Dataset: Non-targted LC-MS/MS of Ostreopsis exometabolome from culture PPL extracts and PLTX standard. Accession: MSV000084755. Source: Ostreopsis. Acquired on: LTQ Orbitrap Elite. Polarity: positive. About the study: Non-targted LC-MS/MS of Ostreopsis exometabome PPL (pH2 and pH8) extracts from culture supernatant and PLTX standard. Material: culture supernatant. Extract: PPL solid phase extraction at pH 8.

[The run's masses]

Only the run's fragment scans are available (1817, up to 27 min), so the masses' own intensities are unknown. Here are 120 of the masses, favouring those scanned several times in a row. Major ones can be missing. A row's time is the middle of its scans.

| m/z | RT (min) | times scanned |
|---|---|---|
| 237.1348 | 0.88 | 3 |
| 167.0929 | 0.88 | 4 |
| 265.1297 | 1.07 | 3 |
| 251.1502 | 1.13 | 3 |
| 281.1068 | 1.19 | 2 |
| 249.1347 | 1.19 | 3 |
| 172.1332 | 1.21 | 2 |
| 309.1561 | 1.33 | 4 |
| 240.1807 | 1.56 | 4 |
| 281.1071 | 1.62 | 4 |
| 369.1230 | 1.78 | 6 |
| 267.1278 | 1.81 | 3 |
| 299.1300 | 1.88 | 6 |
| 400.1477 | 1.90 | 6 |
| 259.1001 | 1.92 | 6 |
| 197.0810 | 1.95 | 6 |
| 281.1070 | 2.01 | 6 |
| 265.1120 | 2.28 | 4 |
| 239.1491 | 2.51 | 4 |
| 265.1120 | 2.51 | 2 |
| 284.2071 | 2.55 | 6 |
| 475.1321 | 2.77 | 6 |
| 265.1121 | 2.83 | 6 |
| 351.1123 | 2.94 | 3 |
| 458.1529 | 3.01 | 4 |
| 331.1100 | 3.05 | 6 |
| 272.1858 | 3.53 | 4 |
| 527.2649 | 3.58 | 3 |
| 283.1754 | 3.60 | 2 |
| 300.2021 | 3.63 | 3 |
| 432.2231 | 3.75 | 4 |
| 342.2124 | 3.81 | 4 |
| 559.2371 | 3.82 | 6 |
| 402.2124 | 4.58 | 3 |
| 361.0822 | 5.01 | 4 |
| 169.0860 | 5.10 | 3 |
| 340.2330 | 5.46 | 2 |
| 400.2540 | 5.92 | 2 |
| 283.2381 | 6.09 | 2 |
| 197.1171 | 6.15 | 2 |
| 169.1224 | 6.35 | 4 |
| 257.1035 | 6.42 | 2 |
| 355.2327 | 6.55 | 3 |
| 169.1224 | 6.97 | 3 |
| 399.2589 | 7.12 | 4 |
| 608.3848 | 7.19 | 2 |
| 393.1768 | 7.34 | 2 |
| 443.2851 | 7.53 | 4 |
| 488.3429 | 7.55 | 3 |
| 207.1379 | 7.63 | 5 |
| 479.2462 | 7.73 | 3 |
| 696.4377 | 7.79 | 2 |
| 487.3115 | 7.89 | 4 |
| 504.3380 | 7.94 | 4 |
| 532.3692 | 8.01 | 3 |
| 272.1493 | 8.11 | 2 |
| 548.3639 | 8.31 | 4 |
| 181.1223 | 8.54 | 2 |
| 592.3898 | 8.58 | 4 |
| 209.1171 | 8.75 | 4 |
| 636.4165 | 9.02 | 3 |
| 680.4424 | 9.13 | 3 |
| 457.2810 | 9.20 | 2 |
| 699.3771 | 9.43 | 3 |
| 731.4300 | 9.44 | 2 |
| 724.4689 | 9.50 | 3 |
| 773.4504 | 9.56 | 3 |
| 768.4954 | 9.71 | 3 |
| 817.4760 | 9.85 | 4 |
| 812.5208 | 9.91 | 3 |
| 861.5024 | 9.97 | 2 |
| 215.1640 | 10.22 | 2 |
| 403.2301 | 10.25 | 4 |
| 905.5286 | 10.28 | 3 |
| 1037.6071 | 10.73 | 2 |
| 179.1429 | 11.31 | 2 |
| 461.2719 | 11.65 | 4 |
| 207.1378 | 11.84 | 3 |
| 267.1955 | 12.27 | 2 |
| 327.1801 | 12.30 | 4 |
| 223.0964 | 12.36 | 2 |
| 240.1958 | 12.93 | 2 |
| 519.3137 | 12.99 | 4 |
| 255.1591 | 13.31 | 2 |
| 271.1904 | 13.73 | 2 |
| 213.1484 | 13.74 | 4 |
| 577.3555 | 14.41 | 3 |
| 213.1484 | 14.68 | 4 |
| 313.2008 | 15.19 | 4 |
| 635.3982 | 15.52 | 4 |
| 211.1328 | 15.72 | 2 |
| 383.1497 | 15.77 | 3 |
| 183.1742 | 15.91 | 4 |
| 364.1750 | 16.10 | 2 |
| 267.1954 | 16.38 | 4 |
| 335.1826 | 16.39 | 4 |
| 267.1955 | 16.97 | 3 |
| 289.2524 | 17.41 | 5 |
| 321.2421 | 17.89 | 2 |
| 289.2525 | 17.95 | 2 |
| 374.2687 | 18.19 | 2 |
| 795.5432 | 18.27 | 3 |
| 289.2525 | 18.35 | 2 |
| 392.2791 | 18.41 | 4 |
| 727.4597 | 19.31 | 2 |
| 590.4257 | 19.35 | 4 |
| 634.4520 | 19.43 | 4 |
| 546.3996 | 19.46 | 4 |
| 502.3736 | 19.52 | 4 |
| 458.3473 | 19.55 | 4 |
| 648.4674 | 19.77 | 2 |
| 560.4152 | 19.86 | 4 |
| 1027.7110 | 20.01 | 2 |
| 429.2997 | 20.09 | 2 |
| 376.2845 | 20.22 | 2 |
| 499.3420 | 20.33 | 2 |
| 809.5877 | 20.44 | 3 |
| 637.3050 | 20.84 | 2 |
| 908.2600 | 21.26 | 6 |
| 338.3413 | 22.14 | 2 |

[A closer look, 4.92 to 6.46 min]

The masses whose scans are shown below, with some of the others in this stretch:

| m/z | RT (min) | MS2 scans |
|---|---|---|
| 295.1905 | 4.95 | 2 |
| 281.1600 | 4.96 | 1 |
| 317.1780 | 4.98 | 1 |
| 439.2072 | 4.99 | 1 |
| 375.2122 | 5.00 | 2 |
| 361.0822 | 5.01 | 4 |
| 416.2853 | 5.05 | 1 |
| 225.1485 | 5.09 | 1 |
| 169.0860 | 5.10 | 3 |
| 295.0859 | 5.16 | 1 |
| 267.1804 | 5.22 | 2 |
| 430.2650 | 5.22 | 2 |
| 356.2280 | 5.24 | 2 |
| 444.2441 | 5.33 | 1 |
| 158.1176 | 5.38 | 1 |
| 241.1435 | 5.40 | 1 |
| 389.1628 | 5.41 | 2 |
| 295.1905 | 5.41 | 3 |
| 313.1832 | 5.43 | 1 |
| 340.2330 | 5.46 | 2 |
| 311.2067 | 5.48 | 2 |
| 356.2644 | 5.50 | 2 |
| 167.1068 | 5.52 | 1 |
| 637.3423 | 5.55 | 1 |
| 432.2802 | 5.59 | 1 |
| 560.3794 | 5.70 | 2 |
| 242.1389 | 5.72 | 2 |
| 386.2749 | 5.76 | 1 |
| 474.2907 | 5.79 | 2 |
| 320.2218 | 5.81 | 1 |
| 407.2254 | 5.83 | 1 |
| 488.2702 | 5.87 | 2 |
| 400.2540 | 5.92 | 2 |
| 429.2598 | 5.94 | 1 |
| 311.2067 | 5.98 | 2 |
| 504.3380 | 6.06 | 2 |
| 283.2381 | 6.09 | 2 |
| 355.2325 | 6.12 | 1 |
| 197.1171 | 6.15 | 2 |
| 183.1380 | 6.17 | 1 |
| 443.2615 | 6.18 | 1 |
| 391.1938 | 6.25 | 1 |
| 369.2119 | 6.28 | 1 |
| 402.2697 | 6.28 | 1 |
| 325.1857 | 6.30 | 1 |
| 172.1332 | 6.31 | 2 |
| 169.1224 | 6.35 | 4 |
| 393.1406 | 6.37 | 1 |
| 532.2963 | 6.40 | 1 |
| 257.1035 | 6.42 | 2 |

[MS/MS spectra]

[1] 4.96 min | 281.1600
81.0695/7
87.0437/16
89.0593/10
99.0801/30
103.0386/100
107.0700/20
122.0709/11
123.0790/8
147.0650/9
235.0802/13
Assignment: Formula candidates: C12H25O7+, score 0.24. Fragments with one fitting formula: 147.0650 C6H11O4+, 122.0709 C6H8N3+, 107.0700 C4H11O3+, 103.0386 C4H7O3+, 99.0801 C6H11O+, 89.0593 C4H9O2+, 87.0437 C4H7O2+, 81.0695 C6H9+.

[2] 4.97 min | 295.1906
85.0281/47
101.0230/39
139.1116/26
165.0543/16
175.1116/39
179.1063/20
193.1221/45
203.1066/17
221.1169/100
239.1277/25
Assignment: Likely formula C17H26O4 ([M+H]+, ion C17H27O4+). (p = 0.86).
Fragment ions:
85.0281: C4H5O2+
101.0230: C4H5O3+
139.1116: C9H15O+
165.0543: C9H9O3+
175.1116: C12H15O+
179.1063: C11H15O2+
193.1221: C12H17O2+
221.1169: C13H17O3+ (C4H10O lost)
239.1277: C13H19O4+ (C4H8 lost)

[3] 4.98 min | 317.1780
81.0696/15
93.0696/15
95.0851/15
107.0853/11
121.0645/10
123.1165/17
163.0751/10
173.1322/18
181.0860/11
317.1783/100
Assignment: Formula candidates: C16H29O4S+, score 0.47. Fragments with one fitting formula: 173.1322 C13H17+, 123.1165 C9H15+, 107.0853 C8H11+, 95.0851 C7H11+, 93.0696 C7H9+, 81.0696 C6H9+.

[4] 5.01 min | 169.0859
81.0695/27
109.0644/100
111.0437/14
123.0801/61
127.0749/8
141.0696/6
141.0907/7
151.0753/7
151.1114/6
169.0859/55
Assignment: Ion formula C9H13O3+; adduct and structure open. (p = 1.00).
Candidates for C9H12O3 [M+H]+, with the chance of each:
3-methyl-2-(3-oxobutyl)-2H-furan-5-one, CC(=O)CCC1OC(=O)C=C1C 0.09
Epoxyoxophorone, CC1(C)CC(=O)C2OC2(C)C1=O 0.04
2-(3-oxobutyl)cyclopentane-1,3-dione, CC(=O)CCC1C(=O)CCC1=O 0.03
CC(=O)CCC1=C(C)COC1=O (in silico) 0.03
other 0.81
Fragment ions:
81.0695: C6H9+ (C3H4O3 lost)
109.0644: C7H9O+ (C2H4O2 lost)
111.0437: C6H7O2+ (C3H6O lost)
123.0801: C8H11O+ (CH2O2 lost)
127.0749: C7H11O2+ (C2H2O lost)
141.0907: C8H13O2+ (CO lost)
151.0753: C9H11O2+ (H2O lost)
169.0859: C9H13O3+ (precursor)

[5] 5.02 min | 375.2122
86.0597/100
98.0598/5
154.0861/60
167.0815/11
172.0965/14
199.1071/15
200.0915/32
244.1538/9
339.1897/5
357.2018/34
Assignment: Likely formula C17H30N2O7 ([M+H]+, ion C17H31N2O7+). (p = 0.96).
Fragment ions:
86.0597: C4H8NO+
98.0598: C5H8NO+
154.0861: C8H12NO2+
167.0815: C8H11N2O2+
172.0965: C8H14NO3+
199.1071: C9H15N2O3+
200.0915: C9H14NO4+
244.1538: C12H22NO4+
357.2018: C17H29N2O6+ (H2O lost)

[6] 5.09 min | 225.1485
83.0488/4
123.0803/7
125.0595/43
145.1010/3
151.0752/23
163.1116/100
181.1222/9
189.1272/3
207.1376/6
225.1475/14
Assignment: Ion formula C13H21O3+; adduct and structure open. (p = 1.00).
Fragment ions:
123.0803: C8H11O+
125.0595: C7H9O2+
151.0752: C9H11O2+ (C4H10O lost)
163.1116: C11H15O+ (C2H6O2 lost)
181.1222: C11H17O2+ (C2H4O lost)
207.1376: C13H19O2+ (H2O lost)
225.1475: C13H21O3+ (precursor)

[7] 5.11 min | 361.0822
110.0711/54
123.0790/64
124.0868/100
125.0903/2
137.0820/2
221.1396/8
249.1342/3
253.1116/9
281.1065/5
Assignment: Formula candidates: C12H19N4O5P2+, score 0.11. Fragments with one fitting formula: 124.0868 C6H10N3+, 110.0711 C5H8N3+. Often a marker: 110.0711 (histidine immonium); isomers are possible.

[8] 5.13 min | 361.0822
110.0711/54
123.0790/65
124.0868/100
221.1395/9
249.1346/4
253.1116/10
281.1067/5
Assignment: Formula candidates: C12H19N4O5P2+, score 0.09. Fragments with one fitting formula: 124.0868 C6H10N3+, 110.0711 C5H8N3+. Often a marker: 110.0711 (histidine immonium); isomers are possible.

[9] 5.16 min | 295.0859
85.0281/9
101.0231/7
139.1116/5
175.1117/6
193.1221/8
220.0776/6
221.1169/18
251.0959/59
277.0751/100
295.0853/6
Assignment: Likely formula C12H14N4O3S ([M+H]+, ion C12H15N4O3S+). (p = 0.88).
Fragment ions:
85.0281: C4H5O2+
101.0231: C4H5O3+
139.1116: C9H15O+
251.0959: C11H15N4OS+ (CO2 lost)
277.0751: C12H13N4O2S+ (H2O lost)
295.0853: C12H15N4O3S+ (precursor)

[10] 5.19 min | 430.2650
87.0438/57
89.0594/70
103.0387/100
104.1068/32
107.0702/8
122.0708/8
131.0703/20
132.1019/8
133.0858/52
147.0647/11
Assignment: Ion formula C18H40NO10+; adduct and structure open. (p = 1.00).
Fragment ions:
87.0438: C4H7O2+
89.0594: C4H9O2+
103.0387: C4H7O3+
107.0702: C4H11O3+
131.0703: C6H11O3+
133.0858: C6H13O3+
147.0647: C6H11O4+

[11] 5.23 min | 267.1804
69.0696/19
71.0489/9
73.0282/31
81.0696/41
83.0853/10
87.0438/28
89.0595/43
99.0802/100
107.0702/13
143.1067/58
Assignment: Likely formula C12H26O6 ([M+H]+, ion C12H27O6+). (p = 0.97).
Candidates for C12H26O6 [M+H]+, with the chance of each:
CCC(CO)(COCCO)COCCOCCO (in silico) 0.09
2-[2,2-bis(2-hydroxyethoxymethyl)butoxy]ethanol, CCC(COCCO)(COCCO)COCCO 0.03
other 0.88
Fragment ions:
69.0696: C5H9+
71.0489: C4H7O+
73.0282: C3H5O2+
81.0696: C6H9+
83.0853: C6H11+
87.0438: C4H7O2+
89.0595: C4H9O2+
99.0802: C6H11O+
107.0702: C4H11O3+
143.1067: C8H15O2+

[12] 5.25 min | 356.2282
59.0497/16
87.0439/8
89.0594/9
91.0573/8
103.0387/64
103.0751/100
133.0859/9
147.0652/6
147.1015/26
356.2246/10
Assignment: Tentative composition C15H34NO8+. (p = 0.70).
Candidates for C15H30O8 [M+NH4]+, with the chance of each:
CCOC(=O)COCCOCCOCCOCCOCCOC 0.07
COCCOCCOCCOCCOCCOCCC(=O)OC 0.03
other 0.90
Fragment ions:
59.0497: C3H7O+
87.0439: C4H7O2+
89.0594: C4H9O2+
103.0387: C4H7O3+
103.0751: C5H11O2+
133.0859: C6H13O3+
147.0652: C6H11O4+
147.1015: C7H15O3+
356.2246: C15H34NO8+ (precursor)

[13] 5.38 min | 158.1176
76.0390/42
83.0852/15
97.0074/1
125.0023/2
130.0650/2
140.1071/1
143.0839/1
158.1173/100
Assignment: Likely formula C8H15NO2 ([M+H]+, ion C8H16NO2+). (p = 0.93). Class: Carboxylic acids and derivatives.
Candidates for C8H15NO2 [M+H]+, with the chance of each:
N-cyclohexylglycine, O=C(O)CNC1CCCCC1 0.38
other 0.62
Fragment ions:
76.0390: C2H6NO2+ (C6H10 lost)
83.0852: C6H11+ (C2H5NO2 lost)
158.1173: C8H16NO2+ (precursor)

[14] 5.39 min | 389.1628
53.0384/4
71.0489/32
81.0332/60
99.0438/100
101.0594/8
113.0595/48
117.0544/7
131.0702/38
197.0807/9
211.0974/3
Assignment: Formula candidates: C18H29O7S+, score 0.30; C21H26ClN2O3+, score 0.22; C20H26N2O4P+, score 0.14. Fragments with one fitting formula: 131.0702 C6H11O3+, 117.0544 C5H9O3+, 113.0595 C6H9O2+, 101.0594 C5H9O2+, 99.0438 C5H7O2+, 81.0332 C5H5O+, 71.0489 C4H7O+.

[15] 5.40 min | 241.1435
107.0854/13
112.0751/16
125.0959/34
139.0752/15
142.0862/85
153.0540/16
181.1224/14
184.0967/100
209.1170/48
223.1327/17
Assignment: Tentative composition C13H21O4+.

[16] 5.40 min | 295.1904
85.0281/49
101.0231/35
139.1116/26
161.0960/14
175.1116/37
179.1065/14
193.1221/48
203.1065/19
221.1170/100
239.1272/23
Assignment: Likely formula C17H26O4 ([M+H]+, ion C17H27O4+). (p = 0.87).
Fragment ions:
85.0281: C4H5O2+
101.0231: C4H5O3+
139.1116: C9H15O+
161.0960: C11H13O+
175.1116: C12H15O+
179.1065: C11H15O2+
193.1221: C12H17O2+
221.1170: C13H17O3+ (C4H10O lost)
239.1272: C13H19O4+ (C4H8 lost)

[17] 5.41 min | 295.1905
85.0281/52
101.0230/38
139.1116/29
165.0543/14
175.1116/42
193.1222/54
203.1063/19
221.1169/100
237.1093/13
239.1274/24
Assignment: Likely formula C17H26O4 ([M+H]+, ion C17H27O4+). (p = 0.87).
Fragment ions:
85.0281: C4H5O2+
101.0230: C4H5O3+
139.1116: C9H15O+
165.0543: C9H9O3+
175.1116: C12H15O+
193.1222: C12H17O2+
221.1169: C13H17O3+ (C4H10O lost)
239.1274: C13H19O4+ (C4H8 lost)

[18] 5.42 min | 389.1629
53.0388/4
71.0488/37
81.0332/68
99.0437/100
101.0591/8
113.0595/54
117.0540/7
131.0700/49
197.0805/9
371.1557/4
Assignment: Formula candidates: C18H29O7S+, score 0.42; C20H26N2O4P+, score 0.30. Fragments with one fitting formula: 131.0700 C6H11O3+, 117.0540 C5H9O3+, 113.0595 C6H9O2+, 101.0591 C5H9O2+, 99.0437 C5H7O2+, 81.0332 C5H5O+, 71.0488 C4H7O+.

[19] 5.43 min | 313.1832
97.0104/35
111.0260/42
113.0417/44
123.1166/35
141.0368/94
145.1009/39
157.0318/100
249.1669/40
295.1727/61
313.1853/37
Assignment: Tentative composition C17H29O3S+. (p = 0.85).
Fragment ions:
97.0104: C5H5S+
111.0260: C6H7S+
113.0417: C6H9S+
123.1166: C9H15+
141.0368: C7H9OS+
145.1009: C11H13+
157.0318: C7H9O2S+
249.1669: C16H25S+ (CH2O2 + H2O lost)
295.1727: C17H27O2S+ (H2O lost)
313.1853: C17H29O3S+ (precursor)

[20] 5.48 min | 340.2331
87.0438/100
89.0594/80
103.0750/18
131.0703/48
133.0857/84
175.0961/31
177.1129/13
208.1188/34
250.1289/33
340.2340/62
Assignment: Likely formula C15H30O7 ([M+NH4]+, ion C15H34NO7+). (p = 0.85).
Fragment ions:
87.0438: C4H7O2+
89.0594: C4H9O2+
103.0750: C5H11O2+
131.0703: C6H11O3+
133.0857: C6H13O3+
175.0961: C8H15O4+
340.2340: C15H34NO7+ (precursor)

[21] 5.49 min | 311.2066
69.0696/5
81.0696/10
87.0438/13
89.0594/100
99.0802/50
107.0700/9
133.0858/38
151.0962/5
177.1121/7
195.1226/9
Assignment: Likely formula C14H30O7 ([M+H]+, ion C14H31O7+). (p = 0.99).
Candidates for C14H30O7 [M+H]+, with the chance of each:
CCC(CO)(CO)COCCOCCOCCOCCO 0.49
other 0.51
Fragment ions:
69.0696: C5H9+
81.0696: C6H9+
87.0438: C4H7O2+
89.0594: C4H9O2+
99.0802: C6H11O+
107.0700: C4H11O3+
133.0858: C6H13O3+
151.0962: C6H15O4+
177.1121: C8H17O4+
195.1226: C8H19O5+

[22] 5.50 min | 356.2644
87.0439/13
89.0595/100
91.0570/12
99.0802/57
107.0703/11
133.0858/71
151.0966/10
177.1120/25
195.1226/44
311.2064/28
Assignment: Tentative composition C16H38NO7+. The call may need more than this one scan. (p = 0.52).
Fragment ions:
87.0439: C4H7O2+
89.0595: C4H9O2+
99.0802: C6H11O+
107.0703: C4H11O3+
133.0858: C6H13O3+
151.0966: C6H15O4+
177.1120: C8H17O4+
195.1226: C8H19O5+
311.2064: C14H31O7+ (C2H7N lost)

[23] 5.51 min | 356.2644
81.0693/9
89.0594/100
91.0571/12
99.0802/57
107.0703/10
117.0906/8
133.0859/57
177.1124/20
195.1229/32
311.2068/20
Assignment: Mass differences fit C2H7N to 311.2068. Fragments with one fitting formula: 133.0859 C6H13O3+, 117.0906 C6H13O2+, 107.0703 C4H11O3+, 99.0802 C6H11O+, 89.0594 C4H9O2+, 81.0693 C6H9+. Often a marker: 133.0859 (polyethylene glycol unit), 89.0594 (polyethylene glycol unit); isomers are possible.

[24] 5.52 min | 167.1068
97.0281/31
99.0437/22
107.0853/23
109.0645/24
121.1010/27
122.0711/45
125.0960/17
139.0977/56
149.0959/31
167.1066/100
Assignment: Likely formula C10H14O2 ([M+H]+, ion C10H15O2+). (p = 0.86).
Fragment ions:
97.0281: C5H5O2+ (C5H10 lost)
99.0437: C5H7O2+ (C5H8 lost)
107.0853: C8H11+ (C2H4O2 lost)
109.0645: C7H9O+ (C3H6O lost)
121.1010: C9H13+ (CH2O2 lost)
125.0960: C8H13O+ (C2H2O lost)
149.0959: C10H13O+ (H2O lost)
167.1066: C10H15O2+ (precursor)

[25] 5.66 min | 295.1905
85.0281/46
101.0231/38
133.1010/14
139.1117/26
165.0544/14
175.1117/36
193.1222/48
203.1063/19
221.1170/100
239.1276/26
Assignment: Likely formula C17H26O4 ([M+H]+, ion C17H27O4+). (p = 0.87).
Fragment ions:
85.0281: C4H5O2+
101.0231: C4H5O3+
133.1010: C10H13+
139.1117: C9H15O+
165.0544: C9H9O3+
175.1117: C12H15O+
193.1222: C12H17O2+
221.1170: C13H17O3+ (C4H10O lost)
239.1276: C13H19O4+ (C4H8 lost)

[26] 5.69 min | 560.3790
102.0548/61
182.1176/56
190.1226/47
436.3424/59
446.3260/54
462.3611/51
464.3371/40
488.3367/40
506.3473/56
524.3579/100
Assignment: Likely formula C29H53NO9 ([M+H]+, ion C29H54NO9+). (p = 0.90).
Fragment ions:
102.0548: C4H8NO2+
182.1176: C10H16NO2+
190.1226: C12H16NO+
436.3424: C26H46NO4+
446.3260: C27H44NO4+
464.3371: C27H46NO5+
488.3367: C29H46NO5+
506.3473: C29H48NO6+ (3 H2O lost)
524.3579: C29H50NO7+ (2 H2O lost)

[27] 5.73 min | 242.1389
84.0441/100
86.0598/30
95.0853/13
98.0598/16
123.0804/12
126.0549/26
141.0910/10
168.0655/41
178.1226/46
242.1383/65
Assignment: Ion formula C12H20NO4+; adduct and structure open. (p = 0.99).
Fragment ions:
84.0441: C4H6NO+
86.0598: C4H8NO+
95.0853: C7H11+
98.0598: C5H8NO+
123.0804: C8H11O+
126.0549: C6H8NO2+
141.0910: C8H13O2+
168.0655: C8H10NO3+ (C4H10O lost)
178.1226: C11H16NO+ (CH2O2 + H2O lost)
242.1383: C12H20NO4+ (precursor)

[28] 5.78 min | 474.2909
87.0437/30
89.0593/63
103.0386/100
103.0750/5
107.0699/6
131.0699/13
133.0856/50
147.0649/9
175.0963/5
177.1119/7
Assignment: Likely formula C20H40O11 ([M+NH4]+, ion C20H44NO11+). (p = 0.98).
Candidates for C20H40O11 [M+NH4]+, with the chance of each:
CCOC(=O)COCCOCCOCCOCCOCCOCCOCCOCCO (in silico) 0.19
other 0.81
Fragment ions:
87.0437: C4H7O2+
89.0593: C4H9O2+
103.0386: C4H7O3+
103.0750: C5H11O2+
107.0699: C4H11O3+
131.0699: C6H11O3+
133.0856: C6H13O3+
147.0649: C6H11O4+
175.0963: C8H15O4+
177.1119: C8H17O4+

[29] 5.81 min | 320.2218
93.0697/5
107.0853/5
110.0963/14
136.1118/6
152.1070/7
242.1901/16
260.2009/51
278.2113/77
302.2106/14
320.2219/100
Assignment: Ion formula C19H30NO3+; adduct and structure open. (p = 1.00).
Fragment ions:
93.0697: C7H9+
107.0853: C8H11+
110.0963: C7H12N+
136.1118: C9H14N+
152.1070: C9H14NO+
242.1901: C17H24N+ (C2H6O3 lost)
260.2009: C17H26NO+ (C2H4O2 lost)
278.2113: C17H28NO2+ (C2H2O lost)
302.2106: C19H28NO2+ (H2O lost)
320.2219: C19H30NO3+ (precursor)

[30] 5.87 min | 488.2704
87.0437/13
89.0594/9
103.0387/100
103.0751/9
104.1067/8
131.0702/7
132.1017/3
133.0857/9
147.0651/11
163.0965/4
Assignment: Likely formula C20H38O12 ([M+NH4]+, ion C20H42NO12+). (p = 0.89).
Candidates for C20H38O12 [M+NH4]+, with the chance of each:
CCOC(=O)COCCOCCOCCOCCOCCOCCOCCOCC(=O)O (in silico) 0.15
COC(=O)CCOCCOCCOCCOCCOCCOCCOCCOCC(=O)O 0.13
COC(=O)COCCOCCOCCOCCOCCOCCOCCOCC(=O)OC 0.04
CC(=O)OCCOCCOCCOCCOCCOCCOCCOCCOCC(=O)O 0.03
other 0.65
Fragment ions:
87.0437: C4H7O2+
89.0594: C4H9O2+
103.0387: C4H7O3+
103.0751: C5H11O2+
131.0702: C6H11O3+
133.0857: C6H13O3+
147.0651: C6H11O4+

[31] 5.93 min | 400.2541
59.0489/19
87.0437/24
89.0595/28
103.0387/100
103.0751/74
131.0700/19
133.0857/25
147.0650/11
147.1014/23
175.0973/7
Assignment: Likely formula C17H34O9 ([M+NH4]+, ion C17H38NO9+). (p = 0.94). Class: Carboxylic acids and derivatives.
Candidates for C17H34O9 [M+NH4]+, with the chance of each:
CCOCCOCCOCCOCCOCCOCCOCC(=O)OC 0.14
CCOC(=O)COCCOCCOCCOCCOCCOCCOC 0.12
other 0.74
Fragment ions:
59.0489: C3H7O+
87.0437: C4H7O2+
89.0595: C4H9O2+
103.0387: C4H7O3+
103.0751: C5H11O2+
131.0700: C6H11O3+
133.0857: C6H13O3+
147.0650: C6H11O4+
147.1014: C7H15O3+

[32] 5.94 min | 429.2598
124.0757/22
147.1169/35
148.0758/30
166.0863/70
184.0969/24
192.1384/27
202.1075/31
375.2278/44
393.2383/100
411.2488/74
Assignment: Likely formula C21H36N2O7 ([M+H]+, ion C21H37N2O7+). (p = 0.96).
Fragment ions:
124.0757: C7H10NO+
147.1169: C11H15+
148.0758: C9H10NO+
166.0863: C9H12NO2+
184.0969: C9H14NO3+
192.1384: C12H18NO+
202.1075: C9H16NO4+
375.2278: C21H31N2O4+ (3 H2O lost)
393.2383: C21H33N2O5+ (2 H2O lost)
411.2488: C21H35N2O6+ (H2O lost)

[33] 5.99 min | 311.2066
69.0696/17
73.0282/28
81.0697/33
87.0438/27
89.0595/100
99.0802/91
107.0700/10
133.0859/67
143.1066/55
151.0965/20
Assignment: Likely formula C14H30O7 ([M+H]+, ion C14H31O7+). (p = 0.99). Class: Organooxygen compounds.
Candidates for C14H30O7 [M+H]+, with the chance of each:
CCC(CO)(COCCO)COCCOCCOCCO (in silico) 0.16
CCC(CO)(CO)COCCOCCOCCOCCO 0.07
other 0.77
Fragment ions:
69.0696: C5H9+
73.0282: C3H5O2+
81.0697: C6H9+
87.0438: C4H7O2+
89.0595: C4H9O2+
99.0802: C6H11O+
107.0700: C4H11O3+
133.0859: C6H13O3+
143.1066: C8H15O2+
151.0965: C6H15O4+

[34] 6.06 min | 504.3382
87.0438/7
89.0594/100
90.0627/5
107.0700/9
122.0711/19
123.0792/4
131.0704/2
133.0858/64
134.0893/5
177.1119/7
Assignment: Likely formula C22H46O11 ([M+NH4]+, ion C22H50NO11+). (p = 0.86). Class: Organooxygen compounds.
Candidates for C22H46O11 [M+NH4]+, with the chance of each:
CCOCCOCCOCCOCCOCCOCCOCCOCCOCCOCCO 0.10
OCCOCCOCCOCCOCCCCOCCOCCOCCOCCOCCO 0.07
other 0.83
Fragment ions:
87.0438: C4H7O2+
89.0594: C4H9O2+
107.0700: C4H11O3+
133.0858: C6H13O3+
177.1119: C8H17O4+

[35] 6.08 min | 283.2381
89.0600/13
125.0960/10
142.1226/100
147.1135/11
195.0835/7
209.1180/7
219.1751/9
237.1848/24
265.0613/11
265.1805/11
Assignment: Tentative composition C16H31N2O2+. (p = 0.54).
Fragment ions:
125.0960: C8H13O+
142.1226: C8H16NO+
147.1135: C6H15N2O2+
237.1848: C15H25O2+ (CH6N2 lost)

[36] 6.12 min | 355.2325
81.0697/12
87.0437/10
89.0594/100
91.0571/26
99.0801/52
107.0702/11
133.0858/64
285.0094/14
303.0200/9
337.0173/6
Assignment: Likely formula C16H34O8 ([M+H]+, ion C16H35O8+). (p = 0.93).
Candidates for C16H34O8 [M+H]+, with the chance of each:
CCC(CO)(COCCOCCO)COCCOCCOCCO (in silico) 0.15
other 0.85
Fragment ions:
81.0697: C6H9+
87.0437: C4H7O2+
89.0594: C4H9O2+
99.0801: C6H11O+
107.0702: C4H11O3+
133.0858: C6H13O3+

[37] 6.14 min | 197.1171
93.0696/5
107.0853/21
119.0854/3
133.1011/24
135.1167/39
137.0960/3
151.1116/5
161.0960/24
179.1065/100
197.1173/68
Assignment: [M+H]+ of Loliolide (C11H16O3); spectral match. CC1(C)CC(O)CC2(C)OC(=O)C=C12.
Fragment ions:
93.0696: C7H9+
107.0853: C8H11+ (C3H6O3 lost)
119.0854: C9H11+ (C2H6O3 lost)
133.1011: C10H13+ (CH2O2 + H2O lost)
135.1167: C10H15+ (CH2O3 lost)
137.0960: C9H13O+ (C2H4O2 lost)
151.1116: C10H15O+ (CH2O2 lost)
161.0960: C11H13O+ (2 H2O lost)
179.1065: C11H15O2+ (H2O lost)
197.1173: C11H17O3+ (precursor)

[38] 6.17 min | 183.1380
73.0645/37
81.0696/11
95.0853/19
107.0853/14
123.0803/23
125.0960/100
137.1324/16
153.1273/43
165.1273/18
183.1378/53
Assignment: Ion formula C11H19O2+; adduct and structure open. (p = 0.99).
Fragment ions:
73.0645: C4H9O+
81.0696: C6H9+
95.0853: C7H11+ (C4H8O2 lost)
107.0853: C8H11+ (C3H8O2 lost)
123.0803: C8H11O+ (C3H8O lost)
125.0960: C8H13O+ (C3H6O lost)
137.1324: C10H17+ (CH2O2 lost)
153.1273: C10H17O+ (CH2O lost)
165.1273: C11H17O+ (H2O lost)
183.1378: C11H19O2+ (precursor)

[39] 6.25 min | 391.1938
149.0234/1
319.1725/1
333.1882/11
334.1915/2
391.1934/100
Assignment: Tentative composition C16H32NaO9+. (p = 0.64).
Fragment ions:
149.0234: C8H5O3+
319.1725: C13H28NaO7+ (C3H4O2 lost)
333.1882: C14H30NaO7+ (C2H2O2 lost)
391.1934: C16H32NaO9+ (precursor)

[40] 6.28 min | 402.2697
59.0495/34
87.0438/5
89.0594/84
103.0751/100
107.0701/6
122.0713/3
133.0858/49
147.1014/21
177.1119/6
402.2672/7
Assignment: [M+NH4]+ of C17H36O9, probably COCCOCCOCCOCCOCCOCCOCCOCCO. (p = 0.74). Class: Organooxygen compounds.
Candidates for C17H36O9 [M+NH4]+, with the chance of each:
COCCOCCOCCOCCOCCOCCOCCOCCO 0.74
other 0.26
Fragment ions:
59.0495: C3H7O+
87.0438: C4H7O2+
89.0594: C4H9O2+
103.0751: C5H11O2+ from *CCOCCOC
107.0701: C4H11O3+ from *OCCOCCO
133.0858: C6H13O3+
147.1014: C7H15O3+ from *CCOCCOCCOC
177.1119: C8H17O4+
402.2672: C17H40NO9+ (precursor)

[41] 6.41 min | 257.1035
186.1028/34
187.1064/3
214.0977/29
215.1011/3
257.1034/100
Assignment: [M+H]+ of C13H12N4O2, probably Lumiflavin, Cc1cc2nc3c(O)nc(=O)nc-3n(C)c2cc1C. (p = 0.79). Class: Pteridines and derivatives.
Candidates for C13H12N4O2 [M+H]+, with the chance of each:
Lumiflavin, Cc1cc2nc3c(O)nc(=O)nc-3n(C)c2cc1C 0.79
other 0.21
Fragment ions:
186.1028: C11H12N3+ (C2HNO2 lost)
214.0977: C12H12N3O+ (HNCO lost)
257.1034: C13H13N4O2+ (precursor)

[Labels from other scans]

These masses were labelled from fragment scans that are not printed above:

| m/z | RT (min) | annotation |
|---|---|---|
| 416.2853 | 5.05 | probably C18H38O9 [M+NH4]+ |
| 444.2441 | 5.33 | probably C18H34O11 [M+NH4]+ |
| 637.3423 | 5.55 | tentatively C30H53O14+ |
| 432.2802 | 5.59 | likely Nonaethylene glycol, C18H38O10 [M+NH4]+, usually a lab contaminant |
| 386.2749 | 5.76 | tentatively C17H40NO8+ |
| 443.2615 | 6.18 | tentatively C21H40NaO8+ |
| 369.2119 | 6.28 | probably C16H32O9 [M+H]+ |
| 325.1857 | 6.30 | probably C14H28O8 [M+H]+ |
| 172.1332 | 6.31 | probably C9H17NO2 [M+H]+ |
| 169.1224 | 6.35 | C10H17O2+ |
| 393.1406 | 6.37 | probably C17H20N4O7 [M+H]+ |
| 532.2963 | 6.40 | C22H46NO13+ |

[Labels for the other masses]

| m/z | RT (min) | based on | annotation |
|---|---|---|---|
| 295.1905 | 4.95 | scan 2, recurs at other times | probably C17H26O4 [M+H]+ (perhaps background, or a peak's tail) |
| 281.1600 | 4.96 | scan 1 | unassigned |
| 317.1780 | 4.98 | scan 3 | unassigned |
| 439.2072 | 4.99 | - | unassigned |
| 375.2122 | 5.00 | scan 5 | probably C17H30N2O7 [M+H]+ |
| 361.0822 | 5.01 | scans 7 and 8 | unassigned |
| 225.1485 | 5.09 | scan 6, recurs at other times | C13H21O3+ (perhaps background, or a peak's tail) |
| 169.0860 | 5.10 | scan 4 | C9H13O3+ |
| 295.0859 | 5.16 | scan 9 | probably C12H14N4O3S [M+H]+ |
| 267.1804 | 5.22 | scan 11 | probably C12H26O6 [M+H]+, in a PEG-type series, so probably a contaminant |
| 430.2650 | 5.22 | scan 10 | C18H40NO10+ |
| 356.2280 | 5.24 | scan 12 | tentatively C15H34NO8+ |
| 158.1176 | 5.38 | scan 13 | probably C8H15NO2 [M+H]+ |
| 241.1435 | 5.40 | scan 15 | tentatively C13H21O4+ |
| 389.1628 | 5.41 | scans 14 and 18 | unassigned |
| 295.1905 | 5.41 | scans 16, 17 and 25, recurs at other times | probably C17H26O4 [M+H]+ (perhaps background, or a peak's tail) |
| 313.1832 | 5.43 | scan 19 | tentatively C17H29O3S+ |
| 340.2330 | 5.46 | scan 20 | probably C15H30O7 [M+NH4]+ |
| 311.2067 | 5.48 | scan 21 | probably C14H30O7 [M+H]+, in a PEG-type series, so probably a contaminant |
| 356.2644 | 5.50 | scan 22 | tentatively C16H38NO7+ |
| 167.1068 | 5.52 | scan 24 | probably C10H14O2 [M+H]+ |
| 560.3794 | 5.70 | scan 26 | probably C29H53NO9 [M+H]+ |
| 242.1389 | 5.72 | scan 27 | C12H20NO4+ |
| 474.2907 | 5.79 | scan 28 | probably C20H40O11 [M+NH4]+ |
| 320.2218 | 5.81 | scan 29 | C19H30NO3+ |
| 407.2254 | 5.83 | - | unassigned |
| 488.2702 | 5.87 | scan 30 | probably C20H38O12 [M+NH4]+ |
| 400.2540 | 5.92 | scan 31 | probably C17H34O9 [M+NH4]+ |
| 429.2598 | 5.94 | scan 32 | probably C21H36N2O7 [M+H]+ |
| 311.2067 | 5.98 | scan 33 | probably C14H30O7 [M+H]+, in a PEG-type series, so probably a contaminant |
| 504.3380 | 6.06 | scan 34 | probably C22H46O11 [M+NH4]+ |
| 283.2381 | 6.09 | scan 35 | tentatively C16H31N2O2+ |
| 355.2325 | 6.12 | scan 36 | probably C16H34O8 [M+H]+, in a PEG-type series, so probably a contaminant |
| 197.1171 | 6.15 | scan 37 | putatively Loliolide, C11H16O3 [M+H]+ |
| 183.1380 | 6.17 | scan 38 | C11H19O2+ |
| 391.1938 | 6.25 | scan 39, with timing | probably [M+Na]+ of the molecule that gives 369.2119 (C16H32O9) |
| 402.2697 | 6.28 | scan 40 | likely COCCOCCOCCOCCOCCOCCOCCOCCO, C17H36O9 [M+NH4]+, usually a lab contaminant |
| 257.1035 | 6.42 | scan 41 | likely Lumiflavin, C13H12N4O2 [M+H]+ |

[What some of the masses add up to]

- At 6.28 min, 2 masses probably come from one molecule, C16H32O9: 369.2119 [M+H]+ and 391.1938 [M+Na]+.